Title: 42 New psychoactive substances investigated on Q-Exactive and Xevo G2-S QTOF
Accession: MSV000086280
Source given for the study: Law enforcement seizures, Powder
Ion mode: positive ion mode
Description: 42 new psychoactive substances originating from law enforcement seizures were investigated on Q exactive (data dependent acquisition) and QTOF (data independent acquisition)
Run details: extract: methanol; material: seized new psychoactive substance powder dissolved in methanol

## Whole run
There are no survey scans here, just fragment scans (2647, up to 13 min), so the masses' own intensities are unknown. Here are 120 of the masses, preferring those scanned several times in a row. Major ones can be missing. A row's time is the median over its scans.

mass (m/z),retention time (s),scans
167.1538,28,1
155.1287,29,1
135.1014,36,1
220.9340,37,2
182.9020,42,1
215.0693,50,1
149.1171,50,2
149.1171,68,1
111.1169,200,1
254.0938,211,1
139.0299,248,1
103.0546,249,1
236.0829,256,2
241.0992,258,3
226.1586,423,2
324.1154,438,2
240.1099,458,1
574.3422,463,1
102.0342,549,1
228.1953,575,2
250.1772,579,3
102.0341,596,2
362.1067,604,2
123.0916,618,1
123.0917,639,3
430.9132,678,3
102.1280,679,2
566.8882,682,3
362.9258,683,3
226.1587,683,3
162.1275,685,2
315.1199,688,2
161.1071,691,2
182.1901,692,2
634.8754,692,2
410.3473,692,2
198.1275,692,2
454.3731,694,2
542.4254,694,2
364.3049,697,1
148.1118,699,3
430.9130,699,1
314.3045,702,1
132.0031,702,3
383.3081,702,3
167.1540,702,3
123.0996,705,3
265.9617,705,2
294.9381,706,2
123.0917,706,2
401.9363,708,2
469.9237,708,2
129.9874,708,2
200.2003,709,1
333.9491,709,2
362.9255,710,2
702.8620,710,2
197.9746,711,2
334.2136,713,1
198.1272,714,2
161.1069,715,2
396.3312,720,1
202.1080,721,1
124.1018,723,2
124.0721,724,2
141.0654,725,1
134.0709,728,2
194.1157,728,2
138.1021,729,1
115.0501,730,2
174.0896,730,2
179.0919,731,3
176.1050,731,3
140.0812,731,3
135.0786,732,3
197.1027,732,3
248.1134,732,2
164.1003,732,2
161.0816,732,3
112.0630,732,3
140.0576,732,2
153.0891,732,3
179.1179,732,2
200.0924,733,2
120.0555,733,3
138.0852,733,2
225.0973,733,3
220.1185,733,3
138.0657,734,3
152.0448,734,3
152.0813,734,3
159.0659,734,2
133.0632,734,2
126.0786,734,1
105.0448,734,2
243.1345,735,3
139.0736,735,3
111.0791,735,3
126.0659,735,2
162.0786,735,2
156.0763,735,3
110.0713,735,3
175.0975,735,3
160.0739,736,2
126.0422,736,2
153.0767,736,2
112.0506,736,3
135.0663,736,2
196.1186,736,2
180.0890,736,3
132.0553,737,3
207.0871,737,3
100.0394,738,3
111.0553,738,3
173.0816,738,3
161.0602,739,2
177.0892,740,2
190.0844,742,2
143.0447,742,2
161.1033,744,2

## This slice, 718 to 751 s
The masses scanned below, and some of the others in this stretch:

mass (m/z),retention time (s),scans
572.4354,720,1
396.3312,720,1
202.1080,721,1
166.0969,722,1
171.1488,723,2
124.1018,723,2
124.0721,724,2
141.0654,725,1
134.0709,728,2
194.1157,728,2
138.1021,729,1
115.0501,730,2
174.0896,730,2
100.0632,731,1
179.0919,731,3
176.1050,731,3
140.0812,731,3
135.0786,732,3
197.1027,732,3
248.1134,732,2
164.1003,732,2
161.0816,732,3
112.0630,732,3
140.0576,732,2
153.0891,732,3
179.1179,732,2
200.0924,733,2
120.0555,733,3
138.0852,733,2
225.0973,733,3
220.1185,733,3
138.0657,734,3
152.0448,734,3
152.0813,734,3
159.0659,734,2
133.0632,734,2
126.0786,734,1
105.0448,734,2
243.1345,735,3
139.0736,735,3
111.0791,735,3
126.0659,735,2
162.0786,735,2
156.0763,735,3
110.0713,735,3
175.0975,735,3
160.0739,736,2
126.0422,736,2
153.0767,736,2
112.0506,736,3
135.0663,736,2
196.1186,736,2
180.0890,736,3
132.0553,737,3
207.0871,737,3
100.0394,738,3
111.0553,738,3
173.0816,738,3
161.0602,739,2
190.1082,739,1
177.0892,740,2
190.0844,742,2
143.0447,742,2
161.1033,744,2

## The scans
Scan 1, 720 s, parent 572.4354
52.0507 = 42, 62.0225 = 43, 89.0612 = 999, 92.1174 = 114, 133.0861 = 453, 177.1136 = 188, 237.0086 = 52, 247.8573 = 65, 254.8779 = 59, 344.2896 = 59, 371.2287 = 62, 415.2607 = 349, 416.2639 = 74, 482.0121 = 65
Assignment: Ion C28H62NO10+, likely [M+NH4]+ of C28H58O10; structure open. Likely class: Organooxygen compounds.
Peak formulas, by exact mass:
- 89.0612 C4H9O2+
- 133.0861 C6H13O3+
- 177.1136 C8H17O4+
- 371.2287 C16H35O9+
Ranked candidates for C28H58O10 [M+NH4]+:
- CCCCCCCCCCOCCOCCOCCOCCOCCOCCOCCOCCOCCO 13%
- CCCCCCC(CCC)OCCOCCOCCOCCOCCOCCOCCOCCOCCO 5%
- CCCCCCCCC(C)OCCOCCOCCOCCOCCOCCOCCOCCOCCO (in silico) 4%
- something else 78%

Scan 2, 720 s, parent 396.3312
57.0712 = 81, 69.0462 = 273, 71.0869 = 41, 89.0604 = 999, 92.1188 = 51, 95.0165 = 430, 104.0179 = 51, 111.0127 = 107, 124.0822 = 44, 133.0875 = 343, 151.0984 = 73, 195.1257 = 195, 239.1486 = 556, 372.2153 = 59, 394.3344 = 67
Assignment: Ion C20H46NO6+, likely [M+NH4]+ of C20H42O6; structure open. Likely class: Organooxygen compounds.
Peak formulas, by exact mass:
- 57.0712 C4H9+
- 71.0869 C5H11+
- 89.0604 C4H9O2+
- 133.0875 C6H13O3+
- 151.0984 C6H15O4+
- 239.1486 C10H23O6+
Ranked candidates for C20H42O6 [M+NH4]+:
- CCCCCCCCC(C)OCCOCCOCCOCCOCCO 13%
- 2-[2-[2-[2-(2-decoxyethoxy)ethoxy]ethoxy]ethoxy]ethanol, CCCCCCCCCCOCCOCCOCCOCCOCCO 7%
- CCCCCCCC(CC)OCCOCCOCCOCCOCCO 6%
- CCCCCCC(CCC)OCCOCCOCCOCCOCCO 4%
- something else 70%

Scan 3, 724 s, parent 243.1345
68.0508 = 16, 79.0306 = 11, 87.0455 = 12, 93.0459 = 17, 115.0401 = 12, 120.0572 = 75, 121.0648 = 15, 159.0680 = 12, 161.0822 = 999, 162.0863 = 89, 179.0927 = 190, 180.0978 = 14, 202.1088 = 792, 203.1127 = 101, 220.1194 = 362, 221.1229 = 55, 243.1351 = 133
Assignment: Composition C12H15N6+; not identified further. Another ion of the same compound would help confirm this.
Peak formulas, by exact mass:
- 120.0572 C6H6N3+
- 161.0822 C8H9N4+ (C4H6N2 lost)
- 202.1088 C10H12N5+ (C2H3N lost)
- 243.1351 C12H15N6+ precursor

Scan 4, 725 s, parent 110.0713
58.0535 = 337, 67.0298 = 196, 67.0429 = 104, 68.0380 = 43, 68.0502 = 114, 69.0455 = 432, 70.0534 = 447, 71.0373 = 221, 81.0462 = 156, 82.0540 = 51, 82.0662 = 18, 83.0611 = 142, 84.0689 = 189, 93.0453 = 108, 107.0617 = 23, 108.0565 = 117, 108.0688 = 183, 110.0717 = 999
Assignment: Composition C5H8N3+; not identified further.
Peak formulas, by exact mass:
- 67.0298 C3H3N2+ (C2H5N lost)
- 68.0502 C4H6N+ (CH2N2 lost)
- 69.0455 C3H5N2+ (C2H3N lost)
- 81.0462 C4H5N2+ (CH3N lost)
- 83.0611 C4H7N2+ (HCN lost)
- 93.0453 C5H5N2+ (NH3 lost)
- 110.0717 C5H8N3+ precursor

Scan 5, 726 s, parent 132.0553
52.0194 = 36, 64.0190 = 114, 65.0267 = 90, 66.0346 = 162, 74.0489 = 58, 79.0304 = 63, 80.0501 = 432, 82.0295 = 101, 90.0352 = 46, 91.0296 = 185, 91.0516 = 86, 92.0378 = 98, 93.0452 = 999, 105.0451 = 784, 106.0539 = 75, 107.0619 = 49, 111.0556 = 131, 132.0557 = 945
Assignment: Composition C7H6N3+; not identified further.
Peak formulas, by exact mass:
- 64.0190 C4H2N+ (C3H4N2 lost)
- 66.0346 C4H4N+ (C3H2N2 lost)
- 79.0304 C4H3N2+ (C3H3N lost)
- 90.0352 C6H4N+ (CH2N2 lost)
- 91.0296 C5H3N2+ (C2H3N lost)
- 93.0452 C5H5N2+ (C2HN lost)
- 105.0451 C6H5N2+ (HCN lost)
- 132.0557 C7H6N3+ precursor

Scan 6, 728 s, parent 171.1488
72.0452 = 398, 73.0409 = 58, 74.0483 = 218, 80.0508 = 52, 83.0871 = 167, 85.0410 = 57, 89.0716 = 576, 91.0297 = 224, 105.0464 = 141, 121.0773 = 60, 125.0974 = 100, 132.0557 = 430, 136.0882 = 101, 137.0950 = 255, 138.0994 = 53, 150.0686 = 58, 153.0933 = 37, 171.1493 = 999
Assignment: Ion C9H19N2O+, likely [M+H]+ of C9H18N2O; structure open.
Peak formulas, by exact mass:
- 72.0452 C3H6NO+ (C6H13N lost)
- 73.0409 C2H5N2O+ (C7H14 lost)
- 80.0508 C5H6N+
- 83.0871 C6H11+ (C3H8N2O lost)
- 85.0410 C3H5N2O+ (C6H14 lost)
- 89.0716 C3H9N2O+ (C6H10 lost)
- 125.0974 C8H13O+ (CH6N2 lost)
- 171.1493 C9H19N2O+ precursor

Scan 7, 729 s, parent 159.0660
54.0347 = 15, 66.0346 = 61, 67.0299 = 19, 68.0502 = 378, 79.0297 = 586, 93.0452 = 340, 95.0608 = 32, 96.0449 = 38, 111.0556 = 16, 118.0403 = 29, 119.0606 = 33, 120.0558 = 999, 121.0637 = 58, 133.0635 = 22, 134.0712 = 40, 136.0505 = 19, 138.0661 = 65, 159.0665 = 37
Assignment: Ion formula probably C8H7N4+. Another ion of the same compound would help confirm this.
Peak formulas, by exact mass:
- 66.0346 C4H4N+ (C4H3N3 lost)
- 79.0297 C4H3N2+ (C4H4N2 lost)
- 93.0452 C5H5N2+ (C3H2N2 lost)
- 120.0558 C6H6N3+ (C2HN lost)
- 159.0665 C8H7N4+ precursor

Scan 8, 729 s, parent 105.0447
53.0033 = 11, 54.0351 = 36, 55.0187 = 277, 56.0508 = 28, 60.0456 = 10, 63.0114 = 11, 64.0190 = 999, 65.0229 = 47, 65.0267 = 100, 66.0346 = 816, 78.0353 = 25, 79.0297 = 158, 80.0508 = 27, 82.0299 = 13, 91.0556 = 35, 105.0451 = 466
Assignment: Ion formula probably C6H5N2+.
Peak formulas, by exact mass:
- 64.0190 C4H2N+ (C2H3N lost)
- 66.0346 C4H4N+ (C2HN lost)
- 79.0297 C4H3N2+ (C2H2 lost)
- 105.0451 C6H5N2+ precursor

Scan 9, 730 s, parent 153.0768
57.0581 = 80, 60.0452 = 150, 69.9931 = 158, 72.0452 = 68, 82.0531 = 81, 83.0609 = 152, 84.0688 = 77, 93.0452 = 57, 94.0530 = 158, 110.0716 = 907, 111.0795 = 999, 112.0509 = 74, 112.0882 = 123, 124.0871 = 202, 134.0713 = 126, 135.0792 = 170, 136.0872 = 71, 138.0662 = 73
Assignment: Composition C6H9N4O+; not identified further. Another ion of the same compound would help confirm this.
Peak formulas, by exact mass:
- 60.0452 C2H6NO+ (C4H3N3 lost)
- 72.0452 C3H6NO+ (C3H3N3 lost)
- 83.0609 C4H7N2+ (C2H2N2O lost)
- 93.0452 C5H5N2+ (CH4N2O lost)
- 110.0716 C5H8N3+ (HNCO lost)
- 112.0509 C4H6N3O+ (C2H3N lost)

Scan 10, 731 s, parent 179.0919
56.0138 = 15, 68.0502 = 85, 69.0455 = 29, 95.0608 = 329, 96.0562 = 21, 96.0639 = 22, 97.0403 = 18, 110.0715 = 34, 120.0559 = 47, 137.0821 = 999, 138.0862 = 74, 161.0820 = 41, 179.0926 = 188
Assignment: Ion C8H11N4O+, likely [M+H]+ of C8H10N4O; structure open.
Peak formulas, by exact mass:
- 68.0502 C4H6N+
- 95.0608 C5H7N2+ (C3H4N2O lost)
- 120.0559 C6H6N3+ (C2H5NO lost)
- 137.0821 C6H9N4+ (C2H2O lost)
- 161.0820 C8H9N4+ (H2O lost)
- 179.0926 C8H11N4O+ precursor

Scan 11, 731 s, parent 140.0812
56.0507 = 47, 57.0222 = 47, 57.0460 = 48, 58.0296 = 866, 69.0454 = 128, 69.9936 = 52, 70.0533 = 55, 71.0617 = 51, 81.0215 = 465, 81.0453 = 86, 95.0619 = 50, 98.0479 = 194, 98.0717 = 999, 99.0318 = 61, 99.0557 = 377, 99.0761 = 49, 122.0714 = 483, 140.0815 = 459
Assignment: Composition C6H10N3O+; not identified further. Likely class: Organonitrogen compounds.
Peak formulas, by exact mass:
- 56.0507 C3H6N+ (C3H4N2O lost)
- 57.0460 C2H5N2+ (C4H5NO lost)
- 58.0296 C2H4NO+ (C4H6N2 lost)
- 69.0454 C3H5N2+ (C3H5NO lost)
- 71.0617 C3H7N2+ (C3H3NO lost)
- 81.0453 C4H5N2+ (C2H5NO lost)
- 95.0619 C5H7N2+ (CH3NO lost)
- 98.0717 C4H8N3+ (C2H2O lost)
- 99.0557 C4H7N2O+ (C2H3N lost)
- 122.0714 C6H8N3+ (H2O lost)
- 140.0815 C6H10N3O+ precursor

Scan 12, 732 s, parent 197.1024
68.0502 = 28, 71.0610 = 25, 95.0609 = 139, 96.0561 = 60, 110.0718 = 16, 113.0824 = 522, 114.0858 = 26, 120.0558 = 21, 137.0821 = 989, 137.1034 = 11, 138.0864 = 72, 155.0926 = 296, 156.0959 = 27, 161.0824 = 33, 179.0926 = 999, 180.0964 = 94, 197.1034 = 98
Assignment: Ion C8H13N4O2+, likely [M+H]+ of C8H12N4O2; structure open.
Peak formulas, by exact mass:
- 95.0609 C5H7N2+
- 96.0561 C4H6N3+
- 113.0824 C4H9N4+ (C4H4O2 lost)
- 137.0821 C6H9N4+ (C2H4O2 lost)
- 155.0926 C6H11N4O+ (C2H2O lost)
- 179.0926 C8H11N4O+ (H2O lost)
- 197.1034 C8H13N4O2+ precursor

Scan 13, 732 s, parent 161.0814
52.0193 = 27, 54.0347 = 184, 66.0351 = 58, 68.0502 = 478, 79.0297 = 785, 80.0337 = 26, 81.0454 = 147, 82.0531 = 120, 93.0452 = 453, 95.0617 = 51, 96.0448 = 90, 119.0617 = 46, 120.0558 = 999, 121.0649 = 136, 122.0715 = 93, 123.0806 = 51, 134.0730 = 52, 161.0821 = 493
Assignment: Composition C8H9N4+; not identified further.
Peak formulas, by exact mass:
- 54.0347 C3H4N+
- 66.0351 C4H4N+ (C4H5N3 lost)
- 68.0502 C4H6N+ (C4H3N3 lost)
- 79.0297 C4H3N2+ (C4H6N2 lost)
- 81.0454 C4H5N2+ (C4H4N2 lost)
- 93.0452 C5H5N2+ (C3H4N2 lost)
- 95.0617 C5H7N2+ (C3H2N2 lost)
- 119.0617 C7H7N2+ (CH2N2 lost)
- 120.0558 C6H6N3+ (C2H3N lost)
- 122.0715 C6H8N3+ (C2HN lost)
- 134.0730 C7H8N3+ (HCN lost)
- 161.0821 C8H9N4+ precursor

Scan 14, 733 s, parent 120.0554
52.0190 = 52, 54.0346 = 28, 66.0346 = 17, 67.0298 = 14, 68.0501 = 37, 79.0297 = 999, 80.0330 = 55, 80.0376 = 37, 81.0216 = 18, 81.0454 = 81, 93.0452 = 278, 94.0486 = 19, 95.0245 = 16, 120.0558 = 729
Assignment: Composition C6H6N3+; not identified further.
Peak formulas, by exact mass:
- 52.0190 C3H2N+ (C3H4N2 lost)
- 79.0297 C4H3N2+ (C2H3N lost)
- 81.0454 C4H5N2+ (C2HN lost)
- 93.0452 C5H5N2+ (HCN lost)
- 120.0558 C6H6N3+ precursor

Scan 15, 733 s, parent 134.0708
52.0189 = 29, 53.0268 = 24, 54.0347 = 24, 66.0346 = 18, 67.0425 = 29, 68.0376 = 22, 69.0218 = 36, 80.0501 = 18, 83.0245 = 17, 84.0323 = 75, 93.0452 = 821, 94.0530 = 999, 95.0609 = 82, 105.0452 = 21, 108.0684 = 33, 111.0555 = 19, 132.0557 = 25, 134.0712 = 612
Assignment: Composition C7H8N3+; not identified further.
Peak formulas, by exact mass:
- 93.0452 C5H5N2+ (C2H3N lost)
- 95.0609 C5H7N2+ (C2HN lost)
- 134.0712 C7H8N3+ precursor

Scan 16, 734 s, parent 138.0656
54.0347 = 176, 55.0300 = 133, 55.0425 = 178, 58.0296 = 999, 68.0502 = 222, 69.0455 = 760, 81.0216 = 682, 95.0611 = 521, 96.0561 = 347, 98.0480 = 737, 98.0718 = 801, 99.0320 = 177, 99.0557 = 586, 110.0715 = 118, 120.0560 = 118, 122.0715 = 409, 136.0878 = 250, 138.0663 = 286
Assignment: Ion C6H8N3O+, likely [M+H]+ of C6H7N3O; structure open.
Peak formulas, by exact mass:
- 54.0347 C3H4N+ (C3H4N2O lost)
- 55.0300 C2H3N2+ (C4H5NO lost)
- 58.0296 C2H4NO+ (C4H4N2 lost)
- 68.0502 C4H6N+ (C2H2N2O lost)
- 69.0455 C3H5N2+ (C3H3NO lost)
- 95.0611 C5H7N2+ (HNCO lost)
- 96.0561 C4H6N3+ (C2H2O lost)
- 99.0557 C4H7N2O+ (C2HN lost)
- 110.0715 C5H8N3+ (CO lost)
- 120.0560 C6H6N3+ (H2O lost)
- 138.0663 C6H8N3O+ precursor

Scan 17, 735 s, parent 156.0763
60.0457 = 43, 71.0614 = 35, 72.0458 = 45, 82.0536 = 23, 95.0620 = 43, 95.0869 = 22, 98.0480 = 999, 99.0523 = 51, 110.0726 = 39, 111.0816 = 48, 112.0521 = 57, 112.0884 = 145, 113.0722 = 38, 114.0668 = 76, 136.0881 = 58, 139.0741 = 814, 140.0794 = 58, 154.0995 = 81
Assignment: Ion C6H10N3O2+, likely [M+H]+ of C6H9N3O2; structure open.
Peak formulas, by exact mass:
- 60.0457 C2H6NO+ (C4H4N2O lost)
- 72.0458 C3H6NO+ (C3H4N2O lost)
- 95.0620 C5H7N2+ (CH3NO2 lost)
- 112.0884 C5H10N3+ (CO2 lost)
- 114.0668 C4H8N3O+ (C2H2O lost)

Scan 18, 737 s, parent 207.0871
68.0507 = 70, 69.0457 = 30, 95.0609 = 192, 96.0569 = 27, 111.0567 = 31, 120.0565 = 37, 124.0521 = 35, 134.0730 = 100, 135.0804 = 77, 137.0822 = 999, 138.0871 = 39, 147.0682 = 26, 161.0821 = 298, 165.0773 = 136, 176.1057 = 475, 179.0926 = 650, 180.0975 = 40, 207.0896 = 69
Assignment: Composition C9H11N4O2+; not identified further.
Peak formulas, by exact mass:
- 68.0507 C4H6N+
- 95.0609 C5H7N2+
- 137.0822 C6H9N4+ (C3H2O2 lost)
- 161.0821 C8H9N4+ (CH2O2 lost)
- 165.0773 C7H9N4O+ (C2H2O lost)
- 179.0926 C8H11N4O+ (CO lost)
- 207.0896 C9H11N4O2+ precursor

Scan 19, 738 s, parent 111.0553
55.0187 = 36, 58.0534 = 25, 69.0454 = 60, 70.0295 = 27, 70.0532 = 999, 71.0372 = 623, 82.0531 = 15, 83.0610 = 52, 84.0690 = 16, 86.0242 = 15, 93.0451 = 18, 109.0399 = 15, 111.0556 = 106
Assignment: Composition C5H7N2O+; not identified further.
Peak formulas, by exact mass:
- 69.0454 C3H5N2+ (C2H2O lost)
- 83.0610 C4H7N2+ (CO lost)
- 111.0556 C5H7N2O+ precursor

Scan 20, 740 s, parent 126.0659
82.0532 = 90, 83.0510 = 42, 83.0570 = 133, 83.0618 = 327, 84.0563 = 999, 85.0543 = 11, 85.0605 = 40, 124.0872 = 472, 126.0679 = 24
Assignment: Ion C5H8N3O+, likely [M+H]+ of C5H7N3O; structure open.
Peak formulas, by exact mass:
- 83.0618 C4H7N2+ (HNCO lost)
- 84.0563 C3H6N3+ (C2H2O lost)
- 126.0679 C5H8N3O+ precursor

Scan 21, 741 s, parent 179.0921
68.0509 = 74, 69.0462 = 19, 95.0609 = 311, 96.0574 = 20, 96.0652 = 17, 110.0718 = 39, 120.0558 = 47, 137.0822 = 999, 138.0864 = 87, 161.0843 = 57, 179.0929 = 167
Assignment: Comes out with scan 12, and the two masses fit one molecule, C8H12N4O2, as [M+H]+ there and [M+H-H2O]+ here. The ion is then C8H11N4O+.
Peak formulas, by exact mass:
- 68.0509 C4H6N+
- 95.0609 C5H7N2+ (C3H4N2O lost)
- 120.0558 C6H6N3+ (C2H5NO lost)
- 137.0822 C6H9N4+ (C2H2O lost)
- 161.0843 C8H9N4+ (H2O lost)
- 179.0929 C8H11N4O+ precursor

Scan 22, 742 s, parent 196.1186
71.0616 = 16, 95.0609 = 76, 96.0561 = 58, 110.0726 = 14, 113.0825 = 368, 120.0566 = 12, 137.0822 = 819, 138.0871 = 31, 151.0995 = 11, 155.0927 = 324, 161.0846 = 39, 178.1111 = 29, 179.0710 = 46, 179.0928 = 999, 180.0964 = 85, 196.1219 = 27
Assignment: Composition C8H14N5O+; not identified further.
Peak formulas, by exact mass:
- 95.0609 C5H7N2+
- 96.0561 C4H6N3+
- 113.0825 C4H9N4+ (C4H5NO lost)
- 137.0822 C6H9N4+ (C2H5NO lost)
- 155.0927 C6H11N4O+ (C2H3N lost)
- 179.0928 C8H11N4O+ (NH3 lost)
- 196.1219 C8H14N5O+ precursor

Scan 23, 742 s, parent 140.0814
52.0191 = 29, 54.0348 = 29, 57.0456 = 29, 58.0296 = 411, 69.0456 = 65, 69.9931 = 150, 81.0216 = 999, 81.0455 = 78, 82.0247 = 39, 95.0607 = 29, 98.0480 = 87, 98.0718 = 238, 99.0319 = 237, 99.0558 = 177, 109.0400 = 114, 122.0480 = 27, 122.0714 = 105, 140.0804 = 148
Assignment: Ion C6H10N3O+, likely [M+H]+ of C6H9N3O; structure open.
Peak formulas, by exact mass:
- 58.0296 C2H4NO+ (C4H6N2 lost)
- 69.0456 C3H5N2+ (C3H5NO lost)
- 81.0455 C4H5N2+ (C2H5NO lost)
- 98.0718 C4H8N3+ (C2H2O lost)
- 99.0558 C4H7N2O+ (C2H3N lost)
- 109.0400 C5H5N2O+ (CH5N lost)
- 122.0714 C6H8N3+ (H2O lost)

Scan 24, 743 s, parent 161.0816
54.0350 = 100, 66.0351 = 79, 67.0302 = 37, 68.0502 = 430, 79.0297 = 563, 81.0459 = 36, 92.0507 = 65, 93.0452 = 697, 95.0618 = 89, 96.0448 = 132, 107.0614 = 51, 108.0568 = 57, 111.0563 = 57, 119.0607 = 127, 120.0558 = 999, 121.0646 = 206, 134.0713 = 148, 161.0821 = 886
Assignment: Composition C8H9N4+; not identified further.
Peak formulas, by exact mass:
- 54.0350 C3H4N+
- 66.0351 C4H4N+ (C4H5N3 lost)
- 68.0502 C4H6N+ (C4H3N3 lost)
- 79.0297 C4H3N2+ (C4H6N2 lost)
- 92.0507 C6H6N+ (C2H3N3 lost)
- 93.0452 C5H5N2+ (C3H4N2 lost)
- 95.0618 C5H7N2+ (C3H2N2 lost)
- 107.0614 C6H7N2+ (C2H2N2 lost)
- 108.0568 C5H6N3+ (C3H3N lost)
- 119.0607 C7H7N2+ (CH2N2 lost)
- 120.0558 C6H6N3+ (C2H3N lost)
- 134.0713 C7H8N3+ (HCN lost)
- 161.0821 C8H9N4+ precursor

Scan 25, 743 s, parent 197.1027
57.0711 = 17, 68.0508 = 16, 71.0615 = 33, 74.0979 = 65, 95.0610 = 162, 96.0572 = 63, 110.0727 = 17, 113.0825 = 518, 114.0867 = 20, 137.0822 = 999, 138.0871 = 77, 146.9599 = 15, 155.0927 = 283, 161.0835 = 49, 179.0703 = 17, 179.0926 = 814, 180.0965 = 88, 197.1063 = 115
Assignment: Ion C8H13N4O2+, likely [M+H]+ of C8H12N4O2; structure open.
Peak formulas, by exact mass:
- 95.0610 C5H7N2+
- 113.0825 C4H9N4+ (C4H4O2 lost)
- 137.0822 C6H9N4+ (C2H4O2 lost)
- 155.0927 C6H11N4O+ (C2H2O lost)
- 161.0835 C8H9N4+ (2 H2O lost)
- 179.0926 C8H11N4O+ (H2O lost)
- 197.1063 C8H13N4O2+ precursor

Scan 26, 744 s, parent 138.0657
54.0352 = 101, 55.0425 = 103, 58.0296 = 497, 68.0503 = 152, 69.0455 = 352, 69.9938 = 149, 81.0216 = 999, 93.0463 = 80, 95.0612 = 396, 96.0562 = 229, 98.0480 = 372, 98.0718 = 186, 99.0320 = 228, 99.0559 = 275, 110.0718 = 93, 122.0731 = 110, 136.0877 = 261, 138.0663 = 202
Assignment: Composition C6H8N3O+; not identified further.
Peak formulas, by exact mass:
- 54.0352 C3H4N+ (C3H4N2O lost)
- 58.0296 C2H4NO+ (C4H4N2 lost)
- 68.0503 C4H6N+ (C2H2N2O lost)
- 69.0455 C3H5N2+ (C3H3NO lost)
- 93.0463 C5H5N2+ (CH3NO lost)
- 95.0612 C5H7N2+ (HNCO lost)
- 96.0562 C4H6N3+ (C2H2O lost)
- 99.0559 C4H7N2O+ (C2HN lost)
- 110.0718 C5H8N3+ (CO lost)
- 138.0663 C6H8N3O+ precursor

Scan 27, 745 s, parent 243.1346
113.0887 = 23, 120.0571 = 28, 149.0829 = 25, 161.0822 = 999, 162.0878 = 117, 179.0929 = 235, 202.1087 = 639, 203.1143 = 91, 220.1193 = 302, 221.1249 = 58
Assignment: Composition C12H15N6+; not identified further. Another ion of the same compound would help confirm this.
Peak formulas, by exact mass:
- 161.0822 C8H9N4+ (C4H6N2 lost)
- 202.1087 C10H12N5+ (C2H3N lost)

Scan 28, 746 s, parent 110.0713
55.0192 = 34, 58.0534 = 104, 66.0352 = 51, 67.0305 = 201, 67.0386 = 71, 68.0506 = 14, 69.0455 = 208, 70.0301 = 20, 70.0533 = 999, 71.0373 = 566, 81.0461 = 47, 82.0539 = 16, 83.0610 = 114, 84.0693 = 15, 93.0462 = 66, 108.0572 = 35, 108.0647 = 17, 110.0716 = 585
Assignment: Ion C5H8N3+, likely [M+H]+ of C5H7N3; structure open.
Peak formulas, by exact mass:
- 66.0352 C4H4N+ (CH4N2 lost)
- 67.0305 C3H3N2+ (C2H5N lost)
- 69.0455 C3H5N2+ (C2H3N lost)
- 81.0461 C4H5N2+ (CH3N lost)
- 83.0610 C4H7N2+ (HCN lost)
- 93.0462 C5H5N2+ (NH3 lost)
- 110.0716 C5H8N3+ precursor

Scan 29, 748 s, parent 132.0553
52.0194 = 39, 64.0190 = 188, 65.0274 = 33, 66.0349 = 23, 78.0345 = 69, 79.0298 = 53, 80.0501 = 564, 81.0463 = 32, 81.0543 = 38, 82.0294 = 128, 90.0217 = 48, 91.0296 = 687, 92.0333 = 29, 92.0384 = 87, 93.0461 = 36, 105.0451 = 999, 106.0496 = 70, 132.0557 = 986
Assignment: Composition C7H6N3+; not identified further.
Peak formulas, by exact mass:
- 64.0190 C4H2N+ (C3H4N2 lost)
- 78.0345 C5H4N+ (C2H2N2 lost)
- 79.0298 C4H3N2+ (C3H3N lost)
- 91.0296 C5H3N2+ (C2H3N lost)
- 105.0451 C6H5N2+ (HCN lost)
- 132.0557 C7H6N3+ precursor

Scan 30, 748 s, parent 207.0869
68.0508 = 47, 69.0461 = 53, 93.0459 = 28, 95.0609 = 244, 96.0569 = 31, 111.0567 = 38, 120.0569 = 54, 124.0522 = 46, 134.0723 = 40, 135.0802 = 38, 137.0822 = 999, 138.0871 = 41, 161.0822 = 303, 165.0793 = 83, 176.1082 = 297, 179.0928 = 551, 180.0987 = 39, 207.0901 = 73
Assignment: Composition C9H11N4O2+; not identified further.
Peak formulas, by exact mass:
- 68.0508 C4H6N+
- 69.0461 C3H5N2+
- 95.0609 C5H7N2+
- 120.0569 C6H6N3+ (C3H5NO2 lost)
- 134.0723 C7H8N3+ (C2H3NO2 lost)
- 137.0822 C6H9N4+ (C3H2O2 lost)
- 161.0822 C8H9N4+ (CH2O2 lost)
- 179.0928 C8H11N4O+ (CO lost)
- 207.0901 C9H11N4O2+ precursor

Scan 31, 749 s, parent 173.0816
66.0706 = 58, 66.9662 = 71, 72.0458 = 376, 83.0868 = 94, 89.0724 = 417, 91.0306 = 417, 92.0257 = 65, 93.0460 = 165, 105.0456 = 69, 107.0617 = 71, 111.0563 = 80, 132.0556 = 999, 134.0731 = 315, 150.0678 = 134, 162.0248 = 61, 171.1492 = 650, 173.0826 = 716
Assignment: Composition C9H9N4+; not identified further. Another ion of the same compound would help confirm this.
Peak formulas, by exact mass:
- 91.0306 C5H3N2+ (C4H6N2 lost)
- 92.0257 C4H2N3+ (C5H7N lost)
- 93.0460 C5H5N2+ (C4H4N2 lost)
- 105.0456 C6H5N2+ (C3H4N2 lost)
- 107.0617 C6H7N2+ (C3H2N2 lost)
- 132.0556 C7H6N3+ (C2H3N lost)
- 134.0731 C7H8N3+ (C2HN lost)
- 173.0826 C9H9N4+ precursor

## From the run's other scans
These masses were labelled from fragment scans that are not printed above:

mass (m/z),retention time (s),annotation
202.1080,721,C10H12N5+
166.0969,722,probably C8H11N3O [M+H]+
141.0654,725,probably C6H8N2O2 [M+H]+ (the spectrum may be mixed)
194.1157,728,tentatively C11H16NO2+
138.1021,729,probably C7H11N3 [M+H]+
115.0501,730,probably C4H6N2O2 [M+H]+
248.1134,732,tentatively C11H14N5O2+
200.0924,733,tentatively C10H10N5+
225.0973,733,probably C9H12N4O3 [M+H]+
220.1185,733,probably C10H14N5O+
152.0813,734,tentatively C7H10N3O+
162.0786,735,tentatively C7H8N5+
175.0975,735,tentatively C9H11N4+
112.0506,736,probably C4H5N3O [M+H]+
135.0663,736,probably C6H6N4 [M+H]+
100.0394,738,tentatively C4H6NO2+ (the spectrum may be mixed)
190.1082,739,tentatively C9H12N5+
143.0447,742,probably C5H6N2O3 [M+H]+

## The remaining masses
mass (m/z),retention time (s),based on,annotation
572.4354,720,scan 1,probably C28H58O10 [M+NH4]+
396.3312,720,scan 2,probably C20H42O6 [M+NH4]+
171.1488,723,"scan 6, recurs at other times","probably C9H18N2O [M+H]+ (perhaps background, or a peak's tail)"
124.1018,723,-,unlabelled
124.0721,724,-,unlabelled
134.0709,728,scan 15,C7H8N3+
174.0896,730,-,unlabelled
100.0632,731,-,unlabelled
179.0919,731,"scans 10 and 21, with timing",probably [M+H-H2O]+ of the molecule that gives 197.1027 (C8H12N4O2)
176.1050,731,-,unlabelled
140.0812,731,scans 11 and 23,probably C6H9N3O [M+H]+
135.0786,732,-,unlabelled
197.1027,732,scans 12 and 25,probably C8H12N4O2 [M+H]+
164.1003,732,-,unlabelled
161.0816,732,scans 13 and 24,C8H9N4+
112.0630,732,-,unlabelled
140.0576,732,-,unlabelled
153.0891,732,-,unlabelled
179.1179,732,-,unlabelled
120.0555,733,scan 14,C6H6N3+
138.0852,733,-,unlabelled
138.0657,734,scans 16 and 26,probably C6H7N3O [M+H]+
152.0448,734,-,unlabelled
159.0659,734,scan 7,tentatively C8H7N4+
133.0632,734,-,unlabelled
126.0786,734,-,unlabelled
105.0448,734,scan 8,tentatively C6H5N2+
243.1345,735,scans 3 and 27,probably C12H15N6+
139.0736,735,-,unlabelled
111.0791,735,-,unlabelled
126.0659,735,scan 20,probably C5H7N3O [M+H]+
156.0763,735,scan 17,probably C6H9N3O2 [M+H]+
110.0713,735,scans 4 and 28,probably C5H7N3 [M+H]+
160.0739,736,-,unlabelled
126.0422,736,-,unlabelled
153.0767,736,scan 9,probably C6H9N4O+
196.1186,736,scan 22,C8H14N5O+
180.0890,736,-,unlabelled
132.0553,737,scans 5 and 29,C7H6N3+
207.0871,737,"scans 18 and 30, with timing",probably [M+H-H2O]+ of the molecule that gives 225.0973 (C9H12N4O3)
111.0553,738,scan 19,C5H7N2O+
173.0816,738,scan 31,probably C9H9N4+
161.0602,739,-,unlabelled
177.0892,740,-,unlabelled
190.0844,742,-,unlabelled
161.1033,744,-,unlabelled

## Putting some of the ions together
- At 732 s, 2 masses probably come from one molecule, C8H12N4O2: 197.1027 [M+H]+ and 179.0919 [M+H-H2O]+.
- At 733 s, 2 masses probably come from one molecule, C9H12N4O3: 225.0973 [M+H]+ and 207.0871 [M+H-H2O]+.